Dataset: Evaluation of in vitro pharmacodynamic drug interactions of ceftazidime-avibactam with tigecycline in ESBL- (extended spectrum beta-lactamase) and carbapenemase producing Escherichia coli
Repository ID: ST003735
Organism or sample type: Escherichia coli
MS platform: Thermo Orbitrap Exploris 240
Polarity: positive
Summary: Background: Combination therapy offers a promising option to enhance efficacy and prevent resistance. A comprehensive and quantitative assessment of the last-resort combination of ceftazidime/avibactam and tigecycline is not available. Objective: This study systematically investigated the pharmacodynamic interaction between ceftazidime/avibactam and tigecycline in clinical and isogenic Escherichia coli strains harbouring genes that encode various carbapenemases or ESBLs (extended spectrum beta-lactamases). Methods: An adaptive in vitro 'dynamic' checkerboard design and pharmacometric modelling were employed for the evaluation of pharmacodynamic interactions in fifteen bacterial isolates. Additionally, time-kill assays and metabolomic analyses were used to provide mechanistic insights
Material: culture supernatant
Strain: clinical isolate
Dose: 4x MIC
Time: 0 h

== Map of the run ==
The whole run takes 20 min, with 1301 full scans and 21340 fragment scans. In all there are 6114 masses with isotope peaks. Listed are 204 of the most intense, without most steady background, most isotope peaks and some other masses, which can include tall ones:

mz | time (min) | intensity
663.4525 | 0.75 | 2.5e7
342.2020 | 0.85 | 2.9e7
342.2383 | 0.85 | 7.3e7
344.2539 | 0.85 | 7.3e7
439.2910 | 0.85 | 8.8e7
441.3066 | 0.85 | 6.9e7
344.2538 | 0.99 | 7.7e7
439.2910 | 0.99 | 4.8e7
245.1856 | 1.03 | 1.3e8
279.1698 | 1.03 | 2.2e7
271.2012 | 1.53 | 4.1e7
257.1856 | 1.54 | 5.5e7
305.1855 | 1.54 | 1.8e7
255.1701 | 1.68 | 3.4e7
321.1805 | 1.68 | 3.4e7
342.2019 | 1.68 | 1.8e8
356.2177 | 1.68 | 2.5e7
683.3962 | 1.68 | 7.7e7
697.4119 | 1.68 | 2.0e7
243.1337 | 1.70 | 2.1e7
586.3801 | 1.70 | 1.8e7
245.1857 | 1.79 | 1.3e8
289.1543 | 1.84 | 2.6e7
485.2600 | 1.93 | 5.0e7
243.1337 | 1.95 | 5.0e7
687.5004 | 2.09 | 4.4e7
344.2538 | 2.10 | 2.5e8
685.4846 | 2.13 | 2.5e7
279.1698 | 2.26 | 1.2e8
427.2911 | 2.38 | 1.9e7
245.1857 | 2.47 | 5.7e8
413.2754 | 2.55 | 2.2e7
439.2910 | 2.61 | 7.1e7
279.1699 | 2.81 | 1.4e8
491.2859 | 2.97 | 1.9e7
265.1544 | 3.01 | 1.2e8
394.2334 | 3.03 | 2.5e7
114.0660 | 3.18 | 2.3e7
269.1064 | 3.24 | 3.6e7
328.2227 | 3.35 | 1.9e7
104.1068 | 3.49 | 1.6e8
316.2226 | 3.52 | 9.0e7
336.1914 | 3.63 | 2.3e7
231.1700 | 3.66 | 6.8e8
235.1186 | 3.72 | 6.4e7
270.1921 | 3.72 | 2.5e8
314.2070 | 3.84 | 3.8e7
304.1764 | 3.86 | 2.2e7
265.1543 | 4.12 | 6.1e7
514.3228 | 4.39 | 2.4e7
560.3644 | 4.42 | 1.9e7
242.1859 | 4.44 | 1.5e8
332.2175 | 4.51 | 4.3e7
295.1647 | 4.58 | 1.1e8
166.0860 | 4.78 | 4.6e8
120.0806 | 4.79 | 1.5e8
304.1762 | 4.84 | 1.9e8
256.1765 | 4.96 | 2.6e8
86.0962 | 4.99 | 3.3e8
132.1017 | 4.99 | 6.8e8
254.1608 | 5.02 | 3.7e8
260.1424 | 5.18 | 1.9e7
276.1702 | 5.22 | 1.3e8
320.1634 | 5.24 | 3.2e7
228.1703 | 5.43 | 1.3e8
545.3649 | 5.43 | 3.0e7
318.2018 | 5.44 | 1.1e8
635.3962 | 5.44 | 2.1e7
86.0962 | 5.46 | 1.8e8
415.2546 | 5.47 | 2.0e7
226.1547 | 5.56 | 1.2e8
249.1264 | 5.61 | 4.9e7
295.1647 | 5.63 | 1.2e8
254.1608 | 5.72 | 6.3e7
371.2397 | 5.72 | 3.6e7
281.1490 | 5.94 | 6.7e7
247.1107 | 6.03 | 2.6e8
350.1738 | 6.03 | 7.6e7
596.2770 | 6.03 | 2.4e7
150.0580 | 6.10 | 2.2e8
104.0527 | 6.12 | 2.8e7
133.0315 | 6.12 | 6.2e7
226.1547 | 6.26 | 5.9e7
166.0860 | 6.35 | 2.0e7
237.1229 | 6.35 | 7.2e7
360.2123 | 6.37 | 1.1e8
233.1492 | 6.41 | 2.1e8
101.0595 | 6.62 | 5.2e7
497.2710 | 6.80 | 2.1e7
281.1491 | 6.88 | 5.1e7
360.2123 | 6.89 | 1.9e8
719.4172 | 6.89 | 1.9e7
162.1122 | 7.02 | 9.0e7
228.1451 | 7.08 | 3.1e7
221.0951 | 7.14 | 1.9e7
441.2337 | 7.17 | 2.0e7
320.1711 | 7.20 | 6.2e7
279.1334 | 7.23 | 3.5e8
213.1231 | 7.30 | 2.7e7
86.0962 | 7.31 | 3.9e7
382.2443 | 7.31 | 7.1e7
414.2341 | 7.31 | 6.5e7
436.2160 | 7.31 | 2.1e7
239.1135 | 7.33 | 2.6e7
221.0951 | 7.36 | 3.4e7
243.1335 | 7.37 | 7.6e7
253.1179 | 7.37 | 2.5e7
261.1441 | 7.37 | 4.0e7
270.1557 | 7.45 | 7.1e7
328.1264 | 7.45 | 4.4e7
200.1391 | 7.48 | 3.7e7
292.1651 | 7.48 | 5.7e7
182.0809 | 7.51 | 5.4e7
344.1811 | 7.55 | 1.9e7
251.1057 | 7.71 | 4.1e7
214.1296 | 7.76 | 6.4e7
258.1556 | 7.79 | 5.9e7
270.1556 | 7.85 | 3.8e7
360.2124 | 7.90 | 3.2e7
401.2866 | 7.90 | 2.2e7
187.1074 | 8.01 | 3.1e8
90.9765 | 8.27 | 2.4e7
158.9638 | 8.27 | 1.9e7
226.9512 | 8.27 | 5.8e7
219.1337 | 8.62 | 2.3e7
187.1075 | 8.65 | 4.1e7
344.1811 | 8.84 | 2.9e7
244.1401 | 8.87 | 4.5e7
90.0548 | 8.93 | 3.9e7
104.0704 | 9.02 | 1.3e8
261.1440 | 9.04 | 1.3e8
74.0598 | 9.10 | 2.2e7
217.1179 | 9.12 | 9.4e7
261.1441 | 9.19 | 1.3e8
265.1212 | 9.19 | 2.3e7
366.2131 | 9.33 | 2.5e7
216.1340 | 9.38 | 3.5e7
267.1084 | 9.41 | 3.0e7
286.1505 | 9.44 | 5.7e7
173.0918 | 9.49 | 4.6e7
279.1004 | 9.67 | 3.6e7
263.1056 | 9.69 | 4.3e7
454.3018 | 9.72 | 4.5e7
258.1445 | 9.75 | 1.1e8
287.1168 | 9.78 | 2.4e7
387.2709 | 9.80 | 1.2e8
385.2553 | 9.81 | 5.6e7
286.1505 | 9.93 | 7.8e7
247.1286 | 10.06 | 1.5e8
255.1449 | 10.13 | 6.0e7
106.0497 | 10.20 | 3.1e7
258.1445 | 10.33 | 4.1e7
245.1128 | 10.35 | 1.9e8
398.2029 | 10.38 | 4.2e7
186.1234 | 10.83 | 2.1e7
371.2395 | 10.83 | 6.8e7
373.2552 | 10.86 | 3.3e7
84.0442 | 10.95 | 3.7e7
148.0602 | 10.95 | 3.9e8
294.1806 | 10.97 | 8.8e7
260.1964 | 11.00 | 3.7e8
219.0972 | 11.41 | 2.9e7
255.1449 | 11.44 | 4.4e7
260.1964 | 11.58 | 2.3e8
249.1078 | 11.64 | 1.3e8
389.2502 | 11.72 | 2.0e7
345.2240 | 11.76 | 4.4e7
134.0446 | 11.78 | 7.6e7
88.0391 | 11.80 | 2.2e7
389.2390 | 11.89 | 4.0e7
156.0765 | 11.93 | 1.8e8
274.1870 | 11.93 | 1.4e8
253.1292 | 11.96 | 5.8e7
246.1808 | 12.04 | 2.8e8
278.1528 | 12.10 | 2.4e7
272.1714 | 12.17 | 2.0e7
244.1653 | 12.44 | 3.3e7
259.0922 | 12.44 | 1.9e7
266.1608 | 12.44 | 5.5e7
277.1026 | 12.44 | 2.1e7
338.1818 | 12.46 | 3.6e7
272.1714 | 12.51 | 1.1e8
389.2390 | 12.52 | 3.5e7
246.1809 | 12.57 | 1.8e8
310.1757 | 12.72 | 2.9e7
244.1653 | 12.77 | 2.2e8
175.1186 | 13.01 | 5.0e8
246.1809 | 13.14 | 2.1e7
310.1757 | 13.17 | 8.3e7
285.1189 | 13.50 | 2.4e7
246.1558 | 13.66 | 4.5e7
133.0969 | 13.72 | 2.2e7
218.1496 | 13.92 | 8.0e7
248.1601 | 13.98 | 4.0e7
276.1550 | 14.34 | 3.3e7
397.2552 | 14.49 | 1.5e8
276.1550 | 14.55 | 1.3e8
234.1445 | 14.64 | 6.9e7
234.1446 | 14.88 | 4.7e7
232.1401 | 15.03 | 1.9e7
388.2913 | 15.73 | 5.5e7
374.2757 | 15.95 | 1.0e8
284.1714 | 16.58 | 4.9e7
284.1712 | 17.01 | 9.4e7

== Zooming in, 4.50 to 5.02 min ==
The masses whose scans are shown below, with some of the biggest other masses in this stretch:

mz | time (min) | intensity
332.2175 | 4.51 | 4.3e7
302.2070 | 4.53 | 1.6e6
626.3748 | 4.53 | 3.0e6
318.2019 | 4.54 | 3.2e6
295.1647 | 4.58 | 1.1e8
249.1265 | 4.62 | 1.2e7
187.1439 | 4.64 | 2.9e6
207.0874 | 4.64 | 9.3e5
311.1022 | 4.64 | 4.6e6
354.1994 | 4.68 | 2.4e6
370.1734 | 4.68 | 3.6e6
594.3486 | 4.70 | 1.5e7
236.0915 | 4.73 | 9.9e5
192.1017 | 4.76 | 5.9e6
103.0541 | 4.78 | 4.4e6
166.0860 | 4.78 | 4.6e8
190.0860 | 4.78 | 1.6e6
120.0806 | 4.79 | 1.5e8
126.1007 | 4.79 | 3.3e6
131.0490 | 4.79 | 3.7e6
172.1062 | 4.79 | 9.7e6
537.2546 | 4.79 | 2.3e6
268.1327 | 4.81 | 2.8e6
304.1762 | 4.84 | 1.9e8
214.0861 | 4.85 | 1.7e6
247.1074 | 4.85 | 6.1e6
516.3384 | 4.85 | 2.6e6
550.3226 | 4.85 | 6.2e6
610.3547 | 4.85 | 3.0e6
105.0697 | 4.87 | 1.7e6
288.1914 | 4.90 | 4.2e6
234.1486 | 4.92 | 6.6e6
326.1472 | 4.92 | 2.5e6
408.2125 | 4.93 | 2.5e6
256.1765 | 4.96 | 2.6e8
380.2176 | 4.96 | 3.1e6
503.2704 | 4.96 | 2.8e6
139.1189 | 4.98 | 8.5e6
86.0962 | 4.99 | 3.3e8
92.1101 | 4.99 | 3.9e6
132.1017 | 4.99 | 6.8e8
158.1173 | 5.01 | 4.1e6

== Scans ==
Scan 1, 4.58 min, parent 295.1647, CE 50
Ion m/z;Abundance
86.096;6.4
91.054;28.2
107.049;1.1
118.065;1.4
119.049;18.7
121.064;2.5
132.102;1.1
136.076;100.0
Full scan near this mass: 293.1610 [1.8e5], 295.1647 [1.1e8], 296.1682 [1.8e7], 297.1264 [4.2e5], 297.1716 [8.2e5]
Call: Composition C15H23N2O4+; not identified further. Likely class: Carboxylic acids and derivatives.
Assigned peaks:
  86.096 = C5H12N+
  91.054 = C7H7+
  119.049 = C8H7O+
  136.076 = C8H10NO+

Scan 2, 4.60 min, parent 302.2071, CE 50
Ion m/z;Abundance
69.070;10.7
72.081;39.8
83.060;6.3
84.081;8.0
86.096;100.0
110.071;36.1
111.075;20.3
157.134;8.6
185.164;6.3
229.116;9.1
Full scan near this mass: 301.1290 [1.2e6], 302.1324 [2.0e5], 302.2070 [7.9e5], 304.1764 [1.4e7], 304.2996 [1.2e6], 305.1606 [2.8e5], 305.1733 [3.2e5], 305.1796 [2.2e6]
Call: C14H28N3O4+; most likely C14H27N3O4 as [M+H]+. No structure assigned.
Assigned peaks:
  69.070 = C5H9+
  72.081 = C4H10N+
  83.060 = C4H7N2+
  84.081 = C5H10N+
  86.096 = C5H12N+
  110.071 = C5H8N3+
  157.134 = C8H17N2O+
  185.164 = C10H21N2O+

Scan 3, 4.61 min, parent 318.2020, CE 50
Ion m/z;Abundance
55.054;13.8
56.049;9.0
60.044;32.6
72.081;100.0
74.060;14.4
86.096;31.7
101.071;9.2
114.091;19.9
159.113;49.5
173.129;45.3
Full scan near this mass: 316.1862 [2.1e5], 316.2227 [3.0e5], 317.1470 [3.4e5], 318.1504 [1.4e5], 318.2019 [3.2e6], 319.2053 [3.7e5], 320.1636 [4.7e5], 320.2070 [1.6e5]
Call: C14H28N3O5+; most likely C14H27N3O5 as [M+H]+. No structure assigned. Likely class: Carboxylic acids and derivatives.
Possible structures for C14H27N3O5 [M+H]+ (probability):
  Ser-Val-Leu, CC(C)CC(NC(=O)C(NC(=O)C(N)CO)C(C)C)C(=O)O 0.12
  Ser-Leu-Val, CC(C)CC(NC(=O)C(N)CO)C(=O)NC(C(=O)O)C(C)C 0.06
  Ser-Val-Ile, CCC(C)C(NC(=O)C(NC(=O)C(N)CO)C(C)C)C(=O)O 0.04
  something else 0.78
Assigned peaks:
  55.054 = C4H7+
  56.049 = C3H6N+
  60.044 = C2H6NO+
  72.081 = C4H10N+
  74.060 = C3H8NO+
  86.096 = C5H12N+
  101.071 = C4H9N2O+
  114.091 = C6H12NO+
  159.113 = C7H15N2O2+
  173.129 = C8H17N2O2+

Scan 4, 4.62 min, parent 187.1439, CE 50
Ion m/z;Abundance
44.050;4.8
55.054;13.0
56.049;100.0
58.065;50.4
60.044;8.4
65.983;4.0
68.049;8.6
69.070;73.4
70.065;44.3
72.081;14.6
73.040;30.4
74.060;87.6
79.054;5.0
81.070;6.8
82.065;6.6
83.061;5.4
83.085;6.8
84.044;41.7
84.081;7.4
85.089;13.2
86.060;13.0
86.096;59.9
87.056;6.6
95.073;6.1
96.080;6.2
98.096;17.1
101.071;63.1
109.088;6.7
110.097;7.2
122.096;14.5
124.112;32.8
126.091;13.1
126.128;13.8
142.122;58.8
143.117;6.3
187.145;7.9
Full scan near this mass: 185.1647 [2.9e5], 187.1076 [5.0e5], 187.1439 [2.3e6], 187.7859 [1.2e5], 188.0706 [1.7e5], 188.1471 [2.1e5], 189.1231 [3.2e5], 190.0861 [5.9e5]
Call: Composition C9H19N2O2+; not identified further.
Assigned peaks:
  44.050 = C2H6N+
  55.054 = C4H7+
  56.049 = C3H6N+
  58.065 = C3H8N+
  60.044 = C2H6NO+
  68.049 = C4H6N+
  69.070 = C5H9+
  70.065 = C4H8N+
  72.081 = C4H10N+
  73.040 = C2H5N2O+
  74.060 = C3H8NO+
  79.054 = C6H7+
  81.070 = C6H9+
  82.065 = C5H8N+
  83.061 = C4H7N2+
  83.085 = C6H11+
  84.044 = C4H6NO+
  84.081 = C5H10N+
  86.060 = C4H8NO+
  86.096 = C5H12N+
  87.056 = C3H7N2O+
  96.080 = C6H10N+ loss of C3H9NO2
  98.096 = C6H12N+ loss of C3H7NO2
  101.071 = C4H9N2O+ loss of C5H10O
  110.097 = C7H12N+ loss of C2H7NO2
  122.096 = C8H12N+
  124.112 = C8H14N+ loss of CH5NO2
  126.091 = C7H12NO+ loss of C2H7NO
  126.128 = C8H16N+ loss of CH3NO2
  142.122 = C8H16NO+ loss of CH3NO
  143.117 = C7H15N2O+ loss of C2H4O
  187.145 = C9H19N2O2+ (precursor)

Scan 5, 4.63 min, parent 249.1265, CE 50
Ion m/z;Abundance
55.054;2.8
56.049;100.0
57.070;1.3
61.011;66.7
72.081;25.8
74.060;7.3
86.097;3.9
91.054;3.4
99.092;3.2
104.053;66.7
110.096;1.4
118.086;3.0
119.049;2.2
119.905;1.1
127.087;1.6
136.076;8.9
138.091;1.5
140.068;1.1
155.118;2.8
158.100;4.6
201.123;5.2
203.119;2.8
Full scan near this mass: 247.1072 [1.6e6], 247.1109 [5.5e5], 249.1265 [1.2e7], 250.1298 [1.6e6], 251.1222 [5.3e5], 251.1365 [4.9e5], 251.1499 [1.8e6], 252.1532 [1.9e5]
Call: Level 3: C10H20N2O3S | [M+H]+ | met-val or isomer | CSCCC(N)C(=O)NC(C(=O)O)C(C)C. Class: Organic acids and derivatives > Carboxylic acids and derivatives.
Assigned peaks:
  55.054 = C4H7+
  56.049 = C3H6N+
  61.011 = C2H5S+
  72.081 = C4H10N+
  74.060 = C3H8NO+
  86.097 = C5H12N+
  104.053 = C4H10NS+
  118.086 = C5H12NO2+
  127.087 = C6H11N2O+
  136.076 = C8H10NO+
  138.091 = C8H12NO+
  155.118 = C8H15N2O+ loss of C2H6O2S
  158.100 = C8H16NS+ loss of C2H5NO3
  201.123 = C9H17N2O3+ loss of CH4S

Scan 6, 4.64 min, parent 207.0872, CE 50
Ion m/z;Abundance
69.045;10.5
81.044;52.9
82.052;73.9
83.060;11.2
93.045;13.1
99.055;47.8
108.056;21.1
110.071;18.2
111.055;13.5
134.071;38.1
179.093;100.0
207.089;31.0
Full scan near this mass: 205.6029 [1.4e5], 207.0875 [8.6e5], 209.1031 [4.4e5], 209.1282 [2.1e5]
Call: Composition C9H11N4O2+; not identified further.
Assigned peaks:
  69.045 = C3H5N2+
  81.044 = C4H5N2+
  83.060 = C4H7N2+
  93.045 = C5H5N2+
  99.055 = C4H7N2O+
  108.056 = C5H6N3+ loss of C4H5NO2
  110.071 = C5H8N3+ loss of C4H3NO2
  111.055 = C5H7N2O+ loss of C4H4N2O
  134.071 = C7H8N3+ loss of C2H3NO2
  179.093 = C8H11N4O+ loss of CO
  207.089 = C9H11N4O2+ (precursor)

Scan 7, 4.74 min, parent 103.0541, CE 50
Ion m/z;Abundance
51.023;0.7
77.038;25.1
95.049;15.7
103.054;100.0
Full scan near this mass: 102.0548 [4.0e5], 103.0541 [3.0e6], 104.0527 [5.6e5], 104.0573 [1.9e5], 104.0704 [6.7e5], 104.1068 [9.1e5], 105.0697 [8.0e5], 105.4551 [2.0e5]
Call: Composition C8H7+; not identified further.
Assigned peaks:
  77.038 = C6H5+ loss of C2H2
  103.054 = C8H7+ (precursor)

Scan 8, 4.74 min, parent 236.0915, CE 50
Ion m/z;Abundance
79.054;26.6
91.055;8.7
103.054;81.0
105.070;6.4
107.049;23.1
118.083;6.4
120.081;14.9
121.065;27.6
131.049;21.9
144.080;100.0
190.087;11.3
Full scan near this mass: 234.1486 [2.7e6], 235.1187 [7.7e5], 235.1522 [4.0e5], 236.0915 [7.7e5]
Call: C12H14NO4+; most likely C12H13NO4 as [M+H]+. No structure assigned. Likely class: Carboxylic acids and derivatives.
Possible structures for C12H13NO4 [M+H]+ (probability):
  CC(=NC(Cc1ccccc1)C(=O)O)C(=O)O (in silico) 0.09
  2-(2-carboxyethylideneamino)-3-phenylpropanoic acid, O=C(O)CC=NC(Cc1ccccc1)C(=O)O 0.04
  2-(2-oxopropanoylamino)-3-phenylpropanoic acid, CC(=O)C(=O)NC(Cc1ccccc1)C(=O)O 0.03
  something else 0.84
Assigned peaks:
  79.054 = C6H7+
  91.055 = C7H7+
  103.054 = C8H7+
  105.070 = C8H9+
  107.049 = C7H7O+
  120.081 = C8H10N+
  121.065 = C8H9O+
  131.049 = C9H7O+
  144.080 = C10H10N+ loss of C2H4O4
  190.087 = C11H12NO2+ loss of CH2O2

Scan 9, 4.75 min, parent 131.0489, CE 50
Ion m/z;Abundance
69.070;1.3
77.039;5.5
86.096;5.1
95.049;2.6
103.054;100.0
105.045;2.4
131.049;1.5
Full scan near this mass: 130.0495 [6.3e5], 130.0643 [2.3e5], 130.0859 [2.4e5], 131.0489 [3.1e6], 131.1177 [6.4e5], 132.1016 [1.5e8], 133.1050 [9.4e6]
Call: Composition C9H7O+; not identified further.
Assigned peaks:
  77.039 = C6H5+ loss of C3H2O
  103.054 = C8H7+ loss of CO
  131.049 = C9H7O+ (precursor)

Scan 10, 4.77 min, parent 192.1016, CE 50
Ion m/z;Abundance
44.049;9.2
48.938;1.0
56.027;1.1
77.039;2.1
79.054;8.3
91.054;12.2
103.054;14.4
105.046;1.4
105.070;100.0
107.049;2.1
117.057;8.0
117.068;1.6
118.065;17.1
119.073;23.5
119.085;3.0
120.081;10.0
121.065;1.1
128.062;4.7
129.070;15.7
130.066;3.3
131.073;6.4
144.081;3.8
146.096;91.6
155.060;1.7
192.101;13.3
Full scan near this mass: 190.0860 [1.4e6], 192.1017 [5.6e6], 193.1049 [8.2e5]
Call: Composition C11H14NO2+; not identified further.
Assigned peaks:
  44.049 = C2H6N+
  79.054 = C6H7+
  91.054 = C7H7+
  103.054 = C8H7+ loss of C3H7NO2
  105.070 = C8H9+ loss of C3H5NO2
  118.065 = C8H8N+ loss of C3H6O2
  119.073 = C8H9N+•
  120.081 = C8H10N+ loss of C3H4O2
  129.070 = C10H9+ loss of CH5NO2
  146.096 = C10H12N+ loss of CH2O2
  192.101 = C11H14NO2+ (precursor)

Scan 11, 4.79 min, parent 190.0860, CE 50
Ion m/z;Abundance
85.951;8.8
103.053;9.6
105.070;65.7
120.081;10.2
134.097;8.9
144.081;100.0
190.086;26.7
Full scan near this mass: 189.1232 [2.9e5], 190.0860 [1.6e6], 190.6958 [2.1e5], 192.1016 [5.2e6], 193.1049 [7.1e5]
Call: C11H12NO2+; most likely C11H11NO2 as [M+H]+. No structure assigned.
Possible structures for C11H11NO2 [M+H]+ (probability):
  2-(ethynylamino)-3-phenylpropanoic acid, C#CNC(Cc1ccccc1)C(=O)O 0.13
  something else 0.87
Assigned peaks:
  103.053 = C8H7+ loss of C3H5NO2
  105.070 = C8H9+ loss of C3H3NO2
  120.081 = C8H10N+ loss of C3H2O2
  134.097 = C9H12N+ loss of C2O2
  144.081 = C10H10N+ loss of CH2O2
  190.086 = C11H12NO2+ (precursor)

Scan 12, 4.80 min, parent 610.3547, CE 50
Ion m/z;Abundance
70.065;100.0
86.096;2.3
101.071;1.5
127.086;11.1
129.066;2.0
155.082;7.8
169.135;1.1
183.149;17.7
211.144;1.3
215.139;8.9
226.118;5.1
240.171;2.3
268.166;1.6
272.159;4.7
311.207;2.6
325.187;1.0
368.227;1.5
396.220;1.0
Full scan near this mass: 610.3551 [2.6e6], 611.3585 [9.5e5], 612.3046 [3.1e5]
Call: Composition C28H48N7O8+; not identified further. Likely class: Polypeptides.
Assigned peaks:
  70.065 = C4H8N+
  127.086 = C6H11N2O+
  155.082 = C7H11N2O2+
  183.149 = C10H19N2O+
  215.139 = C10H19N2O3+
  226.118 = C10H16N3O3+

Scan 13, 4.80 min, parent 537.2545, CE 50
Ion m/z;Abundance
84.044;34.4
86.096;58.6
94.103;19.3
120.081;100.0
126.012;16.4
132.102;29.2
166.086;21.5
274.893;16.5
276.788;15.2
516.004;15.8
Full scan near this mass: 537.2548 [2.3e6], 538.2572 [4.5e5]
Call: C25H37N4O9+; most likely C25H36N4O9 as [M+H]+. No structure assigned. Likely class: Polypeptides.
Possible structures for C25H36N4O9 [M+H]+ (probability):
  CCC(C)C(NC(=O)C(CCC(=O)O)NC(=O)C(CCC(=O)O)NC(=O)C(N)Cc1ccccc1)C(=O)O 0.17
  something else 0.83
Assigned peaks:
  84.044 = C4H6NO+
  86.096 = C5H12N+
  120.081 = C8H10N+
  132.102 = C6H14NO2+
  166.086 = C9H12NO2+

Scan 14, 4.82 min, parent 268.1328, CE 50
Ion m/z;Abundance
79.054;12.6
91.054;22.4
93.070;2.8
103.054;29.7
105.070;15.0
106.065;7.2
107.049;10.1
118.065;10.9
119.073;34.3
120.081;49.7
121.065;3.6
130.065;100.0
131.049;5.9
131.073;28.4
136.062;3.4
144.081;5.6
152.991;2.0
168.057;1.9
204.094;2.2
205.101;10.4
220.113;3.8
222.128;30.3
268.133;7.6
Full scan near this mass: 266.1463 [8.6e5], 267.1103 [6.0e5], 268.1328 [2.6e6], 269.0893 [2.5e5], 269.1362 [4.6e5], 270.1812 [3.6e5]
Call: Composition C17H18NO2+; not identified further. Likely class: Carboxylic acids and derivatives.
Possible structures (probability):
  O=C(O)C(Cc1ccccc1)NCC(O)c1ccccc1 as [M+H-H2O]+ (in silico) 0.17
  2-(1,3-dihydroisoindol-2-yl)-3-phenylpropanoic acid, O=C(O)C(Cc1ccccc1)N1Cc2ccccc2C1 as [M+H]+ 0.09
  something else 0.74
Assigned peaks:
  79.054 = C6H7+
  91.054 = C7H7+
  103.054 = C8H7+
  105.070 = C8H9+
  106.065 = C7H8N+
  107.049 = C7H7O+
  118.065 = C8H8N+
  119.073 = C8H9N+•
  120.081 = C8H10N+
  130.065 = C9H8N+
  131.049 = C9H7O+
  131.073 = C9H9N+•
  144.081 = C10H10N+
  205.101 = C16H13+ loss of CH5NO2
  222.128 = C16H16N+ loss of CH2O2
  268.133 = C17H18NO2+ (precursor)

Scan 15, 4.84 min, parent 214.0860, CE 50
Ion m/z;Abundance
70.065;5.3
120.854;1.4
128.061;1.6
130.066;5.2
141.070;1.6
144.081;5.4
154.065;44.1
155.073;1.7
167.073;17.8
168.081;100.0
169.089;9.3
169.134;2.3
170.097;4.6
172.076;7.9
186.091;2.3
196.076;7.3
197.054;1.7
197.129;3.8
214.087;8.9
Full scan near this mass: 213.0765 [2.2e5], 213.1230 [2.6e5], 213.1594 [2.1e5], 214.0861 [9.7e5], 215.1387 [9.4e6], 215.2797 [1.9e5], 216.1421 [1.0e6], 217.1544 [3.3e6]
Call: C13H12NO2+; most likely C13H11NO2 as [M+H]+. No structure assigned.
Possible structures for C13H11NO2 [M+H]+ (probability):
  5-(1H-indol-3-yl)penta-2,4-dienoic acid, O=C(O)C=CC=Cc1c[nH]c2ccccc12 0.07
  2-(3H-pyrrolo[1,2-a]indol-3-yl)acetic acid, O=C(O)CC1C=Cn2c1cc1ccccc12 0.05
  something else 0.88
Assigned peaks:
  130.066 = C9H8N+ loss of C4H4O2
  144.081 = C10H10N+ loss of C3H2O2
  154.065 = C11H8N+ loss of C2H4O2
  167.073 = C12H9N+•
  168.081 = C12H10N+ loss of CH2O2
  170.097 = C12H12N+ loss of CO2
  172.076 = C11H10NO+ loss of C2H2O
  196.076 = C13H10NO+ loss of H2O
  214.087 = C13H12NO2+ (precursor)

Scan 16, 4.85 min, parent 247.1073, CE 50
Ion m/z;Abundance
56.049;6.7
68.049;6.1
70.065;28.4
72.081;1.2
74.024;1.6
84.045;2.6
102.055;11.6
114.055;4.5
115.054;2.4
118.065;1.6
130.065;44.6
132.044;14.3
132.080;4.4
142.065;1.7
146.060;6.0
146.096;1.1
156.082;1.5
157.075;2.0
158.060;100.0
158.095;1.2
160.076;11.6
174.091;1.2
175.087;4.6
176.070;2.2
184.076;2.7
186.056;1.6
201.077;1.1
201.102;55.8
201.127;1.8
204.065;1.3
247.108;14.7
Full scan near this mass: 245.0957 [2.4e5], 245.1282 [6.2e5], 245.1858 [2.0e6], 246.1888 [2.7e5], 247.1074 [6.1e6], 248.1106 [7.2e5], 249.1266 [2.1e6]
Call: C13H15N2O3+; most likely C13H14N2O3 as [M+H]+. No structure assigned. Likely class: Carboxylic acids and derivatives.
Possible structures for C13H14N2O3 [M+H]+ (probability):
  CC1NC(C(=O)O)CC12C(=O)Nc1ccccc12 (in silico) 0.10
  CC1NC(C)C2(OC1=O)C(=O)Nc1ccccc12 (in silico) 0.03
  something else 0.87
Assigned peaks:
  56.049 = C3H6N+
  68.049 = C4H6N+
  70.065 = C4H8N+
  102.055 = C4H8NO2+
  114.055 = C5H8NO2+
  130.065 = C9H8N+
  132.044 = C8H6NO+
  132.080 = C9H10N+
  146.060 = C9H8NO+
  158.060 = C10H8NO+ loss of C3H7NO2
  160.076 = C10H10NO+ loss of C3H5NO2
  175.087 = C10H11N2O+ loss of C3H4O2
  201.102 = C12H13N2O+ loss of CH2O2
  247.108 = C13H15N2O3+ (precursor)

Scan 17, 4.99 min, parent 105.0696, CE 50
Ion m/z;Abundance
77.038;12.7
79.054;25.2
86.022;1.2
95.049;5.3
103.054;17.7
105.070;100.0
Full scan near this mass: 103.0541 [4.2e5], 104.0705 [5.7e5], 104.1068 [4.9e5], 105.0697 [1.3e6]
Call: Composition C8H9+; not identified further. Possibly formed in the source.
Assigned peaks:
  77.038 = C6H5+ loss of C2H4
  79.054 = C6H7+ loss of C2H2
  105.070 = C8H9+ (precursor)

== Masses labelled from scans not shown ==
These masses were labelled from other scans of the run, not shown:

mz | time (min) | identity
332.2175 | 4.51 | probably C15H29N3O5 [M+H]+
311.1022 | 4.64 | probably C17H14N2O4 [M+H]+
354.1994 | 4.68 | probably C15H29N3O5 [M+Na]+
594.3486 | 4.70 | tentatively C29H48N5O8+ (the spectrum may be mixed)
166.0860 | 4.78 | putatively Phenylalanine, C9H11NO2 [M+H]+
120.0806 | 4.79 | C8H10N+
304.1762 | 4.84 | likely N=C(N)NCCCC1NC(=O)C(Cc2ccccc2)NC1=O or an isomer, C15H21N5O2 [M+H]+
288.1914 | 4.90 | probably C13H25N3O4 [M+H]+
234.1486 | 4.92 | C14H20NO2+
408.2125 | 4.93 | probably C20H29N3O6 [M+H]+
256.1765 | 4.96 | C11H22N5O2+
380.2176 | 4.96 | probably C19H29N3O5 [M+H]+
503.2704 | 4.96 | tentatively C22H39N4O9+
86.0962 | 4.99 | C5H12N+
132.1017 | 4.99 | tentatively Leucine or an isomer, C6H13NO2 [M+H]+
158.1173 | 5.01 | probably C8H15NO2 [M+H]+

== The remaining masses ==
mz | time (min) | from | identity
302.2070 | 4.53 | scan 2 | probably C14H27N3O4 [M+H]+
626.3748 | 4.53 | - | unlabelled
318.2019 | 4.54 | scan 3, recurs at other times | probably C14H27N3O5 [M+H]+ (perhaps background, or a peak's tail)
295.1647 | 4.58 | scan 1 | C15H23N2O4+
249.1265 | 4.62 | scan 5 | tentatively met-val or an isomer, C10H20N2O3S [M+H]+
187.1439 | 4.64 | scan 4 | C9H19N2O2+
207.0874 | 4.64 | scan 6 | C9H11N4O2+
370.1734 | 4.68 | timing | probably [M+K]+ of the molecule that gives 354.1994 (C15H29N3O5)
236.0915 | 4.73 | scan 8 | probably C12H13NO4 [M+H]+
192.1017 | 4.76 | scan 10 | C11H14NO2+
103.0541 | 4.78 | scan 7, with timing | C8H7+, probably an in-source fragment of the molecule that gives 192.1017 (C11H14NO2+)
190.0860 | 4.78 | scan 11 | probably C11H11NO2 [M+H]+
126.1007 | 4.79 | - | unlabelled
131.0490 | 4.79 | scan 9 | C9H7O+
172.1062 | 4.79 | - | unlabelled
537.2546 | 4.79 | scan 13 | probably C25H36N4O9 [M+H]+
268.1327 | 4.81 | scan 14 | C17H18NO2+
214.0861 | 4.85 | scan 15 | probably C13H11NO2 [M+H]+
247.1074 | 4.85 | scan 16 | probably C13H14N2O3 [M+H]+
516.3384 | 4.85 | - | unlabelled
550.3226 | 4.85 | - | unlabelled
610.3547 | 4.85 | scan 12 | C28H48N7O8+
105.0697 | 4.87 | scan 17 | C8H9+
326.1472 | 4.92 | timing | probably [M+K]+ of the molecule that gives 288.1914 (C13H25N3O4)
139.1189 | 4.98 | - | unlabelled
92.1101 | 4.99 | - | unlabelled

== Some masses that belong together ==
- At 4.68 min, 2 masses probably come from one molecule, C15H29N3O5: 354.1994 [M+Na]+ and 370.1734 [M+K]+.
- At 4.90 min, 2 masses probably come from one molecule, C13H25N3O4: 288.1914 [M+H]+ and 326.1472 [M+K]+.